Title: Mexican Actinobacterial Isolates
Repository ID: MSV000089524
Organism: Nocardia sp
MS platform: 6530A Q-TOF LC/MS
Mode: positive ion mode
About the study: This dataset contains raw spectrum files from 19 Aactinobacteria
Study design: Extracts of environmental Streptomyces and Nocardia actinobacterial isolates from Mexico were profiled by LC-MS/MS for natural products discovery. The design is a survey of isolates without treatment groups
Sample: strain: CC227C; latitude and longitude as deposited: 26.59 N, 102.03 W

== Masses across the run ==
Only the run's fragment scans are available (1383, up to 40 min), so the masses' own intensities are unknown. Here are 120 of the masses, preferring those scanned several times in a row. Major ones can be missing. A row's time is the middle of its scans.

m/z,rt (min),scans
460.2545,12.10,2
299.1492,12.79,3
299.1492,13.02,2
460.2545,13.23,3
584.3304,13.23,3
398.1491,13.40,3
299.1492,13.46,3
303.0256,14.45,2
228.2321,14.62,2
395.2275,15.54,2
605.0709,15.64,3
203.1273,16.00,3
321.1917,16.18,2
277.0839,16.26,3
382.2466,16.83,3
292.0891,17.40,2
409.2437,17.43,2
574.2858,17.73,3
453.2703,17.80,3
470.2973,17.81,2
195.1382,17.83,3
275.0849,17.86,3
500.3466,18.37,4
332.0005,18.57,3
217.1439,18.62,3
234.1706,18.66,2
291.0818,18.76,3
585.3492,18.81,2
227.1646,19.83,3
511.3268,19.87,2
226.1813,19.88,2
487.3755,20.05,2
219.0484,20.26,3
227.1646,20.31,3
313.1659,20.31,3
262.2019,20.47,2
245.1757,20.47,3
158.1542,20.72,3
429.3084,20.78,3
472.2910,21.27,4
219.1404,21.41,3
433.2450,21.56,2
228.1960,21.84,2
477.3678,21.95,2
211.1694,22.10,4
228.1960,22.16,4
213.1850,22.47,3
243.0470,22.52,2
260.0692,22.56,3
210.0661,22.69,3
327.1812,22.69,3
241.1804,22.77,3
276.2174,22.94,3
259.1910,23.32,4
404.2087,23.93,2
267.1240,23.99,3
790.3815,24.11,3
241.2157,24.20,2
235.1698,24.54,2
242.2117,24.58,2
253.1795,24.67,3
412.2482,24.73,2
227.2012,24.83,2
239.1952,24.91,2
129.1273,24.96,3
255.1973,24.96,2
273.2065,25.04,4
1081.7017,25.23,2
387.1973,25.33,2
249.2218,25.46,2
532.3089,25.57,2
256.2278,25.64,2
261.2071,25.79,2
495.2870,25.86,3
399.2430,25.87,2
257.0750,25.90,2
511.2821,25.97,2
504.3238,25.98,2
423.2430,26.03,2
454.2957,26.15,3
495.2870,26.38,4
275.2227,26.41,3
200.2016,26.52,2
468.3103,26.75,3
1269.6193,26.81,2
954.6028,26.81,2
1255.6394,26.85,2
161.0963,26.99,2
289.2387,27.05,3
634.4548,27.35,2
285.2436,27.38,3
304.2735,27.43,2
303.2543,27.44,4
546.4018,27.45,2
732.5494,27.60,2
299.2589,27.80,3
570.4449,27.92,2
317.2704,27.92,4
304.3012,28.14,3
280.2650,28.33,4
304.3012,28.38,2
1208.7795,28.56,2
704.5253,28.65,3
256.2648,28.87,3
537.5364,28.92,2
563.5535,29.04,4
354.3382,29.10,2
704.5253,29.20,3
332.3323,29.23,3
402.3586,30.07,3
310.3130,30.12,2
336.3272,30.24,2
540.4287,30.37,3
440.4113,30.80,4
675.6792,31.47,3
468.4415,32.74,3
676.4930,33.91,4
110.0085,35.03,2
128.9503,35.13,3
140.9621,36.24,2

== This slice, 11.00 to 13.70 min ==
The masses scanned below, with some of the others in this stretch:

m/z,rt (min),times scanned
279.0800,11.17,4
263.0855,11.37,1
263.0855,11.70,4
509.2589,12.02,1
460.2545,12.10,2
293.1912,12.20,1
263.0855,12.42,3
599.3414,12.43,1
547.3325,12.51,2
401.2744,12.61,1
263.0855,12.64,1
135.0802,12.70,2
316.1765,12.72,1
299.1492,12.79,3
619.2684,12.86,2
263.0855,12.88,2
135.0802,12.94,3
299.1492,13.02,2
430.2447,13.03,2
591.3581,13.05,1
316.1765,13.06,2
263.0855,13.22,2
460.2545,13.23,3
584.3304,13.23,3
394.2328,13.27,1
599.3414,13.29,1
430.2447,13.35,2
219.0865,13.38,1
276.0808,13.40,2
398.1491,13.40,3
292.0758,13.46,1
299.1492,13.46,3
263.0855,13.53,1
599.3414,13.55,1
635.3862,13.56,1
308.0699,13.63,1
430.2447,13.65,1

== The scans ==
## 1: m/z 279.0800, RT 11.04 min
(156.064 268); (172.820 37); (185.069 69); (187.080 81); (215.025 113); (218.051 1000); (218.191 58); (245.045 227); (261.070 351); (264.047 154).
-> Precursor loses H2O to 261.070. Formula candidates: C13H15N2O3S+, score 0.68. If right, neutral C13H14N2O3S, [M+H]+. Under C13H15N2O3S+: fragment formulas: 261.070 C13H13N2O2S+, 215.025 C11H7N2OS+, 185.069 C11H9N2O+, 156.064 C7H10NO3+.

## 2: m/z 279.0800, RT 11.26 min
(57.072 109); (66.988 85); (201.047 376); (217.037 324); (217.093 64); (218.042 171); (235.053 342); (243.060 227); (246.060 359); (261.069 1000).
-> Precursor loses H2O to 261.069, 2 H2O to 243.060. Formula candidates: C13H15N2O3S+, score 0.58; C7H16N2NaO8+, score 0.14; C9H15N2O8+, score 0.10. If right, neutral C13H14N2O3S, [M+H]+. Under C13H15N2O3S+: fragments: 261.069 C13H13N2O2S+, 243.060 C13H11N2OS+, 235.053 C11H11N2O2S+, 201.047 C11H9N2S+, 57.072 C4H9+.

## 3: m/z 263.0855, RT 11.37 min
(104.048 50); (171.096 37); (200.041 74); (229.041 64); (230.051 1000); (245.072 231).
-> Likely formula C13H14N2O2S ([M+H]+, ion C13H15N2O2S+). Confidence 0.89.
Peaks: m/z 104.048 C7H6N+ (loss of C6H9NO2S) | m/z 229.041 C12H9N2OS+ | m/z 245.072 C13H13N2OS+ (loss of H2O)
Structure candidates for C13H14N2O2S [M+H]+, most likely first: COc1cc(-c2ccccn2)nc(CO)c1SC 0.46 | other 0.54

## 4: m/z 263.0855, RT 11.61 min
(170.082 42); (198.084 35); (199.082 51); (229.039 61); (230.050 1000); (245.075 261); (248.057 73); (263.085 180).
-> Likely formula C13H14N2O2S ([M+H]+, ion C13H15N2O2S+). Confidence 0.89.
Peaks: m/z 245.075 C13H13N2OS+ (loss of H2O) | m/z 263.085 precursor
Structure candidates for C13H14N2O2S [M+H]+, most likely first: COc1cc(-c2ccccn2)nc(CO)c1SC 0.46 | other 0.54

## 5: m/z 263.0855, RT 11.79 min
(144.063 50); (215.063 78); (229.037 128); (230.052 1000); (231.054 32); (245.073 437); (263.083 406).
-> Likely formula C13H14N2O2S ([M+H]+, ion C13H15N2O2S+). Confidence 0.89.
Peaks: m/z 215.063 C12H11N2S+ (loss of CH4O2) | m/z 245.073 C13H13N2OS+ (loss of H2O) | m/z 263.083 precursor
Structure candidates for C13H14N2O2S [M+H]+, most likely first: COc1cc(-c2ccccn2)nc(CO)c1SC 0.46 | other 0.54

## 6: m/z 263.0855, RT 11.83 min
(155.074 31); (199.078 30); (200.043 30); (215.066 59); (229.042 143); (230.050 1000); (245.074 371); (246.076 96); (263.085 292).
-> Likely formula C13H14N2O2S ([M+H]+, ion C13H15N2O2S+). Confidence 0.89.
Peaks: m/z 229.042 C12H9N2OS+ | m/z 245.074 C13H13N2OS+ (loss of H2O) | m/z 263.085 precursor
Structure candidates for C13H14N2O2S [M+H]+, most likely first: COc1cc(-c2ccccn2)nc(CO)c1SC 0.46 | other 0.54

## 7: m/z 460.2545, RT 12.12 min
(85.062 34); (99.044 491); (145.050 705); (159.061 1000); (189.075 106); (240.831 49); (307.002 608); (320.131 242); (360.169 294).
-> Likely formula C22H37NO9 ([M+H]+, ion C22H38NO9+). A better scan would help confirm this. Confidence 0.74.
Peaks: m/z 99.044 C5H7O2+ | m/z 145.050 C6H9O4+ | m/z 189.075 C8H13O5+ | m/z 320.131 C13H22NO8+ (loss of C9H16O) | m/z 360.169 C16H26NO8+ (loss of C6H12O)
Structure candidates for C22H37NO9 [M+H]+, most likely first: COC(=O)CCC(=O)OCCOC(=O)CCC(=O)OCCN1C(C)(C)CC(O)CC1(C)C (in silico) 0.13 | other 0.87

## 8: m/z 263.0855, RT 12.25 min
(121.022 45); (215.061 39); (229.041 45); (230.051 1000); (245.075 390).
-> Likely formula C13H14N2O2S ([M+H]+, ion C13H15N2O2S+). Confidence 0.90.
Peaks: m/z 229.041 C12H9N2OS+ | m/z 245.075 C13H13N2OS+ (loss of H2O)
Structure candidates for C13H14N2O2S [M+H]+, most likely first: COc1cc(-c2ccccn2)nc(CO)c1SC 0.46 | other 0.54

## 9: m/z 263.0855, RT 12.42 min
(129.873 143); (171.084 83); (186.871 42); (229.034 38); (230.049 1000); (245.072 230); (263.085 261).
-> Likely formula C13H14N2O2S ([M+H]+, ion C13H15N2O2S+). Confidence 0.88.
Peaks: m/z 245.072 C13H13N2OS+ (loss of H2O) | m/z 263.085 precursor
Structure candidates for C13H14N2O2S [M+H]+, most likely first: COc1cc(-c2ccccn2)nc(CO)c1SC 0.46 | other 0.54

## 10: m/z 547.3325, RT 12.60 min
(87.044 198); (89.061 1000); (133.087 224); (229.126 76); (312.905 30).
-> [M+H]+ of C24H50O13, probably dodecaethylene glycol, OCCOCCOCCOCCOCCOCCOCCOCCOCCOCCOCCOCCO. Confidence 0.82. Class: Organooxygen compounds.
Peaks: m/z 87.044 C4H7O2+ | m/z 89.061 C4H9O2+ (piece *CCOCCO) | m/z 133.087 C6H13O3+ (piece *CCOCCOCCO)
Structure candidates for C24H50O13 [M+H]+, most likely first: dodecaethylene glycol, OCCOCCOCCOCCOCCOCCOCCOCCOCCOCCOCCOCCO 0.82 | other 0.18

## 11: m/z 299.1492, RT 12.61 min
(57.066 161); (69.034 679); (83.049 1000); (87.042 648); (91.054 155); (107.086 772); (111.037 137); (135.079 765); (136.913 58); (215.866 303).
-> Best ion formula, uncertain: C15H23O6+. Confidence 0.85.
Peaks: m/z 69.034 C4H5O+ | m/z 83.049 C5H7O+ | m/z 91.054 C7H7+ | m/z 107.086 C8H11+ (loss of C7H12O6) | m/z 135.079 C9H11O+ (loss of C6H12O5)

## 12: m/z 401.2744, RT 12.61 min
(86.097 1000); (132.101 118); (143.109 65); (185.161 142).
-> Likely formula C19H36N4O5 ([M+H]+, ion C19H37N4O5+). A better scan would help confirm this. Confidence 0.75.
Peaks: m/z 86.097 C5H12N+ | m/z 132.101 C6H14NO2+

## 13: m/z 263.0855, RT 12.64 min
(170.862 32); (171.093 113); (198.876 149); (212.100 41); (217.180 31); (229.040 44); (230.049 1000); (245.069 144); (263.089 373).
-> Likely formula C13H14N2O2S ([M+H]+, ion C13H15N2O2S+). Confidence 0.88.
Peaks: m/z 229.040 C12H9N2OS+
Structure candidates for C13H14N2O2S [M+H]+, most likely first: COc1cc(-c2ccccn2)nc(CO)c1SC 0.46 | other 0.54

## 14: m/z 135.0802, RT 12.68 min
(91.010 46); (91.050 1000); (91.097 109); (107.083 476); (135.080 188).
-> The ion is C9H11O+. A better scan would help confirm this. Some main peaks are unassigned, so the spectrum may be mixed.

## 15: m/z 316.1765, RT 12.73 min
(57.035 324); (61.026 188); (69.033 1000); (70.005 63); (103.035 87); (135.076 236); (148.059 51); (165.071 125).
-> Small ions: 57.035 C3H5O+.

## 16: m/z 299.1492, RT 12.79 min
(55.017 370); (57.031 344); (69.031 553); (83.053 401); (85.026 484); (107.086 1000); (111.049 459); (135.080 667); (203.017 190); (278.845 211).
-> The ion is C15H23O6+. A better scan would help confirm this. Some main peaks are unassigned, so the spectrum may be mixed.

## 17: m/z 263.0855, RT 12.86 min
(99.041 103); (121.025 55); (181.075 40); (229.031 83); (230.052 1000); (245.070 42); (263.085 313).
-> Likely formula C13H14N2O2S ([M+H]+, ion C13H15N2O2S+). Confidence 0.87.
Peaks: m/z 181.075 C12H9N2+ | m/z 263.085 precursor
Structure candidates for C13H14N2O2S [M+H]+, most likely first: COc1cc(-c2ccccn2)nc(CO)c1SC 0.46 | other 0.54

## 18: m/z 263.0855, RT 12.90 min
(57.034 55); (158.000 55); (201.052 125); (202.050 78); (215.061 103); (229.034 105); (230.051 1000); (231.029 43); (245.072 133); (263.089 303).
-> Likely formula C13H14N2O2S ([M+H]+, ion C13H15N2O2S+). Confidence 0.86.
Peaks: m/z 57.034 C3H5O+ | m/z 215.061 C12H11N2S+ (loss of CH4O2) | m/z 245.072 C13H13N2OS+ (loss of H2O)
Structure candidates for C13H14N2O2S [M+H]+, most likely first: COc1cc(-c2ccccn2)nc(CO)c1SC 0.46 | other 0.54

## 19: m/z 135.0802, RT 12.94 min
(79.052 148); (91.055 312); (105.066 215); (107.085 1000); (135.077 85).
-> Likely formula C9H10O ([M+H]+, ion C9H11O+). Confidence 0.88. Class: Benzene and substituted derivatives.
Peaks: m/z 91.055 C7H7+ (loss of C2H4O) | m/z 107.085 C8H11+ (loss of CO)
Structure candidates for C9H10O [M+H]+, most likely first: 3,4-Dimethylbenzaldehyde, Cc1ccc(C=O)cc1C 0.15 | 2,4-Dimethylbenzaldehyde, Cc1ccc(C=O)c(C)c1 0.07 | 3,5-Dimethylbenzaldehyde, Cc1cc(C)cc(C=O)c1 0.04 | other 0.74

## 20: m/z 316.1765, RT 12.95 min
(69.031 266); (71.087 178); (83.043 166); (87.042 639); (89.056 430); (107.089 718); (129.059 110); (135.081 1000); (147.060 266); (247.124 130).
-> Best ion formula, uncertain: C15H26NO6+. This ion alone may not settle the call. Some main peaks are unassigned, so the spectrum may be mixed.

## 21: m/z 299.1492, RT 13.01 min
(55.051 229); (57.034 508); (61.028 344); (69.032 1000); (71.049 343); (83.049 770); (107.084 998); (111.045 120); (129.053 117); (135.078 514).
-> Likely formula C15H22O6 ([M+H]+, ion C15H23O6+). Confidence 0.84.
Peaks: m/z 57.034 C3H5O+ | m/z 61.028 C2H5O2+ | m/z 69.032 C4H5O+ | m/z 71.049 C4H7O+ | m/z 83.049 C5H7O+ | m/z 107.084 C8H11+ (loss of C7H12O6) | m/z 111.045 C6H7O2+ (loss of C9H16O4) | m/z 129.053 C6H9O3+ (loss of C9H14O3)

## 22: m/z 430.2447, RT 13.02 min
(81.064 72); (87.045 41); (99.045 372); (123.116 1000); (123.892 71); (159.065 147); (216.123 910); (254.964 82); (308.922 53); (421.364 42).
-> Tentatively COC(=O)CCC(=O)OCCN1C(C)(C)CC(OC(=O)CCC(=O)OC)CC1(C)C (C21H35NO8, [M+H]+). A better scan would help confirm this. Confidence 0.59.
Peaks: m/z 87.045 C4H7O2+ | m/z 99.045 C5H7O2+ | m/z 123.116 C9H15+ | m/z 159.065 C7H11O4+ | m/z 216.123 C10H18NO4+
Structure candidates for C21H35NO8 [M+H]+, most likely first: COC(=O)CCC(=O)OCCN1C(C)(C)CC(OC(=O)CCC(=O)OC)CC1(C)C 0.59 | other 0.41

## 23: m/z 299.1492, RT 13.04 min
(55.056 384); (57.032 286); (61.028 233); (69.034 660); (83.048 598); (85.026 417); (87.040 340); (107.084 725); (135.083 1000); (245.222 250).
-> The ion is C15H23O6+. A better scan would help confirm this. Some main peaks are unassigned, so the spectrum may be mixed.

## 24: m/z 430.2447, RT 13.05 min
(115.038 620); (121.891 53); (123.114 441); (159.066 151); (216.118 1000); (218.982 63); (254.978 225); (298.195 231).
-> The ion is C21H36NO8+. A better scan would help confirm this. Some main peaks are unassigned, so the spectrum may be mixed.

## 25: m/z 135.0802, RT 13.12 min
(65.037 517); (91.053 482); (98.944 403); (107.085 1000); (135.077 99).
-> Likely formula C9H10O ([M+H]+, ion C9H11O+). Confidence 0.80.
Peaks: m/z 65.037 C5H5+ (loss of C4H6O) | m/z 91.053 C7H7+ (loss of C2H4O) | m/z 107.085 C8H11+ (loss of CO)
Structure candidates for C9H10O [M+H]+, most likely first: 2,4-Dimethylbenzaldehyde, Cc1ccc(C=O)c(C)c1 0.23 | 3,4-Dimethylbenzaldehyde, Cc1ccc(C=O)cc1C 0.07 | 3,5-Dimethylbenzaldehyde, Cc1cc(C)cc(C=O)c1 0.04 | other 0.66

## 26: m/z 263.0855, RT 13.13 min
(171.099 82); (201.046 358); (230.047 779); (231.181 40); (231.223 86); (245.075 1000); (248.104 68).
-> Tentatively COc1cc(-c2ccccn2)nc(CO)c1SC (C13H14N2O2S, [M+H]+). A better scan would help confirm this. Confidence 0.59.
Peaks: m/z 201.046 C11H9N2S+ (loss of C2H6O2) | m/z 245.075 C13H13N2OS+ (loss of H2O)
Structure candidates for C13H14N2O2S [M+H]+, most likely first: COc1cc(-c2ccccn2)nc(CO)c1SC 0.59 | other 0.41

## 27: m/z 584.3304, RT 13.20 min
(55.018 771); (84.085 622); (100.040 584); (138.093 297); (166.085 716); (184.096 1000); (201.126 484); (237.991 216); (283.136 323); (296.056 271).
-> Small ions: 100.040 C4H6NO2+, 55.018 C3H3O+.

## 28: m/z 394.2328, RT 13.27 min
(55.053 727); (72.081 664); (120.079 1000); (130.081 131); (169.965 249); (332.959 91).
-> Small ions: 72.081 C4H10N+, 55.053 C4H7+.

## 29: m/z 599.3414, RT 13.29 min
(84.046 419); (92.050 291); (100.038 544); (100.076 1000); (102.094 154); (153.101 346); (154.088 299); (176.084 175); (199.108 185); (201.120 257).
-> Tentatively O=C1CCC(=O)N(O)CC=CCCNC(=O)CCC(=O)N(O)CCCCCNC(=O)CCC(=O)N(O)CCCCCN1 or a related isomer (C27H46N6O9, [M+H]+). Confidence 0.51.
Peaks: m/z 92.050 C6H6N+ | m/z 100.038 C4H6NO2+ | m/z 100.076 C5H10NO+ | m/z 153.101 C8H13N2O+ | m/z 154.088 C8H12NO2+ | m/z 199.108 C9H15N2O3+
Structure candidates, most likely first: O=C1CCC(=O)N(O)CC=CCCNC(=O)CCC(=O)N(O)CCCCCNC(=O)CCC(=O)N(O)CCCCCN1 as [M+H]+ 0.35 | O=C1CCC(=O)N(O)CCCCCN(O)C(=O)CCC(=O)NCCCCCN(O)C(=O)CCC(=O)N(O)CCCCCN1 as [M+H-H2O]+ 0.06 | O=C1C=CC(=O)N(O)CCCCCNC(=O)CCC(=O)N(O)CCCCCNC(=O)CCC(=O)N(O)CCCCCN1 as [M+H]+ (in silico) 0.05 | O=C1CCC(=O)N(O)C=CCCCNC(=O)CCC(=O)N(O)CCCCCNC(=O)CCC(=O)N(O)CCCCCN1 as [M+H]+ (in silico) 0.04 | other 0.50

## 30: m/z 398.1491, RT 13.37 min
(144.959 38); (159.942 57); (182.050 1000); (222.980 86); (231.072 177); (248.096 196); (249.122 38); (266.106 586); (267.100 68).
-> Tentatively 2-Methylthioribosyl-trans-zeatin, CSc1nc(NCC=C(C)CO)c2ncn(C3OC(CO)C(O)C3O)c2n1 (C16H23N5O5S, [M+H]+). Confidence 0.68.
Peaks: m/z 266.106 C11H16N5OS+ (loss of C5H8O4)
Structure candidates for C16H23N5O5S [M+H]+, most likely first: 2-Methylthioribosyl-trans-zeatin, CSc1nc(NCC=C(C)CO)c2ncn(C3OC(CO)C(O)C3O)c2n1 0.68 | other 0.32

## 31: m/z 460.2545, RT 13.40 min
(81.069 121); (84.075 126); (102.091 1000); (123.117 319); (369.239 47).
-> Formula candidates: C22H38NO9+, score 0.16.

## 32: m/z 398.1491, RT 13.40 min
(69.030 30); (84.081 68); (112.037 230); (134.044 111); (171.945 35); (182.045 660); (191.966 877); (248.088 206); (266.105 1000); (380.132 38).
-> Tentatively 2-Methylthioribosyl-trans-zeatin, CSc1nc(NCC=C(C)CO)c2ncn(C3OC(CO)C(O)C3O)c2n1 (C16H23N5O5S, [M+H]+). A better scan would help confirm this. Confidence 0.65.
Peaks: m/z 84.081 C5H10N+ | m/z 134.044 C4H8NO4+
Structure candidates for C16H23N5O5S [M+H]+, most likely first: 2-Methylthioribosyl-trans-zeatin, CSc1nc(NCC=C(C)CO)c2ncn(C3OC(CO)C(O)C3O)c2n1 0.65 | other 0.35

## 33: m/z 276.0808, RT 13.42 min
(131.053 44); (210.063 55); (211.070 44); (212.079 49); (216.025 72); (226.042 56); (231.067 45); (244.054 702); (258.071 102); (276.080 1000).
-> Tentative: Collismycin A (C13H13N3O2S, [M+H]+), n1ccccc1-c1cc(OC)c(SC)c(C=NO)n1, or a close isomer. Class: Organoheterocyclic compounds / Pyridines and derivatives.
Peaks: m/z 212.079 C12H10N3O+ (loss of CH4OS) | m/z 244.054 C12H10N3OS+ (loss of CH4O) | m/z 258.071 C13H12N3OS+ (loss of H2O) | m/z 276.080 precursor

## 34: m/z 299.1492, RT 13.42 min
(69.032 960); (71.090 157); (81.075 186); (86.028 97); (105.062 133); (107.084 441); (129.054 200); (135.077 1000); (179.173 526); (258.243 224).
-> The ion is C15H23O6+. A better scan would help confirm this. Some main peaks are unassigned, so the spectrum may be mixed.

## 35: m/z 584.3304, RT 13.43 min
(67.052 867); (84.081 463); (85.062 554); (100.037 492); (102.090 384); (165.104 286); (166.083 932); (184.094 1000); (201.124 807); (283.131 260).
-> Small ions: 84.081 C5H10N+. Commonly read as 84.081 (lysine or pipecolate immonium), though other structures fit.

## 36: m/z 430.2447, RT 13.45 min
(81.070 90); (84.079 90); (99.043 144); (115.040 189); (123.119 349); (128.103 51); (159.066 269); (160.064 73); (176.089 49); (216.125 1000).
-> [M+H]+ of C21H35NO8, probably COC(=O)CCC(=O)OCCN1C(C)(C)CC(OC(=O)CCC(=O)OC)CC1(C)C. Confidence 0.77. Class: Carboxylic acids and derivatives.
Peaks: m/z 81.070 C6H9+ | m/z 84.079 C5H10N+ tetrahydropyridinium (piperidine type) | m/z 99.043 C5H7O2+ | m/z 115.040 C5H7O3+ (piece *C(=O)CCC(=O)OC) | m/z 123.119 C9H15+ | m/z 159.066 C7H11O4+ (piece *CCOC(=O)CCC(=O)OC) | m/z 216.125 C10H18NO4+
Structure candidates for C21H35NO8 [M+H]+, most likely first: COC(=O)CCC(=O)OCCN1C(C)(C)CC(OC(=O)CCC(=O)OC)CC1(C)C 0.77 | other 0.23

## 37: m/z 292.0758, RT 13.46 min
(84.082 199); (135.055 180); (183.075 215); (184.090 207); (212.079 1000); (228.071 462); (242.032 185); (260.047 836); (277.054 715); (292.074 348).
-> Tentatively Pyrisulfoxin A, COc1cc(-c2ccccn2)nc(C=NO)c1[S+](C)[O-] or a related isomer (C13H13N3O3S, [M+H]+). Confidence 0.52.
Peaks: m/z 84.082 C5H10N+ | m/z 135.055 C7H7N2O+ (loss of C6H7NO2S) | m/z 183.075 C8H11N2O3+ (loss of C5H3NS) | m/z 212.079 C12H10N3O+ (loss of CH4O2S) | m/z 260.047 C12H10N3O2S+ (loss of CH4O) | m/z 292.074 precursor
Structure candidates for C13H13N3O3S [M+H]+, most likely first: Pyrisulfoxin A, COc1cc(-c2ccccn2)nc(C=NO)c1[S+](C)[O-] 0.40 | COSc1c(OC)cc(-c2ccccn2)nc1C=NO 0.05 | other 0.55

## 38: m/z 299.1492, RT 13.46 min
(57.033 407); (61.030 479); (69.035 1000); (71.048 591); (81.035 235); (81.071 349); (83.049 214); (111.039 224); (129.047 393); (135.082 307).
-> Best ion formula, uncertain: C15H23O6+. A better scan would help confirm this. Confidence 0.83.
Peaks: m/z 57.033 C3H5O+ | m/z 61.030 C2H5O2+ | m/z 69.035 C4H5O+ | m/z 71.048 C4H7O+ | m/z 81.071 C6H9+ | m/z 83.049 C5H7O+

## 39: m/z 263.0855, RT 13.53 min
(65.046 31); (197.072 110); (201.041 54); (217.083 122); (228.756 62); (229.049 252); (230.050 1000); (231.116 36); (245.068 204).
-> Formula candidates: C13H15N2O2S+, score 0.37.

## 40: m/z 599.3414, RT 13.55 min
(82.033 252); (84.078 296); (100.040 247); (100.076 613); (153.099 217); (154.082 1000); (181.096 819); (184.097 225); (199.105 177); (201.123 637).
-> Best ion formula, uncertain: C27H47N6O9+. Confidence 0.84. Class: Macrolactams.
Peaks: m/z 100.040 C4H6NO2+ | m/z 100.076 C5H10NO+ | m/z 154.082 C3H12N3O4+ | m/z 181.096 C9H13N2O2+ | m/z 184.097 C9H14NO3+ | m/z 199.105 C4H15N4O5+ | m/z 201.123 C9H17N2O3+

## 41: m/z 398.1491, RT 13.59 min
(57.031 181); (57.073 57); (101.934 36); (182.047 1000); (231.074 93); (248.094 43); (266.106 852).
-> Tentatively 2-Methylthioribosyl-trans-zeatin, CSc1nc(NCC=C(C)CO)c2ncn(C3OC(CO)C(O)C3O)c2n1 (C16H23N5O5S, [M+H]+). Confidence 0.69.
Peaks: m/z 266.106 C11H16N5OS+ (loss of C5H8O4)
Structure candidates for C16H23N5O5S [M+H]+, most likely first: 2-Methylthioribosyl-trans-zeatin, CSc1nc(NCC=C(C)CO)c2ncn(C3OC(CO)C(O)C3O)c2n1 0.69 | other 0.31

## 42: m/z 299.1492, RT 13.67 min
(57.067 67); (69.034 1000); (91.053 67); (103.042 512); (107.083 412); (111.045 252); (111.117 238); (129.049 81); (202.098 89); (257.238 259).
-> Likely formula C15H22O6 ([M+H]+, ion C15H23O6+). A better scan would help confirm this. Confidence 0.90.
Peaks: m/z 69.034 C4H5O+ | m/z 91.053 C7H7+ | m/z 111.045 C6H7O2+ (loss of C9H16O4) | m/z 111.117 C8H15+ (loss of C7H8O6)
Structure candidates for C15H22O6 [M+H]+, most likely first: Cc1ccc(C2OCC(O)C(C(O)C(O)CO)O2)cc1C 0.12 | Cc1ccc(C2OC(CO)C(O)C(C(O)CO)O2)cc1C 0.10 | Cc1ccc(C2OCC(O)C(C(O)C(O)CO)O2)c(C)c1 0.05 | other 0.73

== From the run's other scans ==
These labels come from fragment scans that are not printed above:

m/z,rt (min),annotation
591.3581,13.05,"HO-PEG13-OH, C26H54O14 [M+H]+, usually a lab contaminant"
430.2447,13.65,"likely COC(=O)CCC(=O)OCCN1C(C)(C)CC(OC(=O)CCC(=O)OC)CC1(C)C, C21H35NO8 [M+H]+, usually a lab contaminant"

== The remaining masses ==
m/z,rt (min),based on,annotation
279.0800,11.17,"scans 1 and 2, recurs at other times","unlabelled (perhaps background, or a peak's tail)"
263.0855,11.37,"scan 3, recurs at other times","probably C13H14N2O2S [M+H]+ (perhaps background, or a peak's tail)"
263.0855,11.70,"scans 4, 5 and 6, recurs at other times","probably C13H14N2O2S [M+H]+ (perhaps background, or a peak's tail)"
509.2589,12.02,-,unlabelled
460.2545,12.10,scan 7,probably C22H37NO9 [M+H]+
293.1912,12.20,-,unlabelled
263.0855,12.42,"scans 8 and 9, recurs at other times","probably C13H14N2O2S [M+H]+ (perhaps background, or a peak's tail)"
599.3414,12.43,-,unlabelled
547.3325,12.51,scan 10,"likely dodecaethylene glycol, C24H50O13 [M+H]+, usually a lab contaminant"
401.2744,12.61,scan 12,probably C19H36N4O5 [M+H]+
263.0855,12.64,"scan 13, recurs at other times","probably C13H14N2O2S [M+H]+ (perhaps background, or a peak's tail)"
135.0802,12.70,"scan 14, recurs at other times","probably C9H11O+ (the spectrum may be mixed) (perhaps background, or a peak's tail)"
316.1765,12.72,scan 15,unlabelled
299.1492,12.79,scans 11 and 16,tentatively C15H23O6+
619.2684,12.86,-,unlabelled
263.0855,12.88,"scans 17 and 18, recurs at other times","probably C13H14N2O2S [M+H]+ (perhaps background, or a peak's tail)"
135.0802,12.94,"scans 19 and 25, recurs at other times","probably C9H10O [M+H]+ (perhaps background, or a peak's tail)"
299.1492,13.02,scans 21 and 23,probably C15H22O6 [M+H]+
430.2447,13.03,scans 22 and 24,"tentatively COC(=O)CCC(=O)OCCN1C(C)(C)CC(OC(=O)CCC(=O)OC)CC1(C)C, C21H35NO8 [M+H]+, usually a lab contaminant"
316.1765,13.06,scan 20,tentatively C15H26NO6+ (the spectrum may be mixed)
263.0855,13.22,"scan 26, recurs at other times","tentatively COc1cc(-c2ccccn2)nc(CO)c1SC, C13H14N2O2S [M+H]+ (perhaps background, or a peak's tail)"
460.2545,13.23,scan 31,unlabelled
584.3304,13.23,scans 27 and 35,unlabelled
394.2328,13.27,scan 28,unlabelled
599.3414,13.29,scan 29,"tentatively O=C1CCC(=O)N(O)CC=CCCNC(=O)CCC(=O)N(O)CCCCCNC(=O)CCC(=O)N(O)CCCCCN1 or an isomer, C27H46N6O9 [M+H]+"
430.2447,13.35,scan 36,"likely COC(=O)CCC(=O)OCCN1C(C)(C)CC(OC(=O)CCC(=O)OC)CC1(C)C, C21H35NO8 [M+H]+, usually a lab contaminant"
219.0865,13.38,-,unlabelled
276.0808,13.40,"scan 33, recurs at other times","tentatively Collismycin A or an isomer, C13H13N3O2S [M+H]+ (perhaps background, or a peak's tail)"
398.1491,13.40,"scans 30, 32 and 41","tentatively 2-Methylthioribosyl-trans-zeatin, C16H23N5O5S [M+H]+"
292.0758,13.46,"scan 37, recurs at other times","tentatively Pyrisulfoxin A or an isomer, C13H13N3O3S [M+H]+ (perhaps background, or a peak's tail)"
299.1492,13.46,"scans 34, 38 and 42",probably C15H22O6 [M+H]+
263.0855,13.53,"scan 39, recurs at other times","unlabelled (perhaps background, or a peak's tail)"
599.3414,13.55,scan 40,tentatively C27H47N6O9+
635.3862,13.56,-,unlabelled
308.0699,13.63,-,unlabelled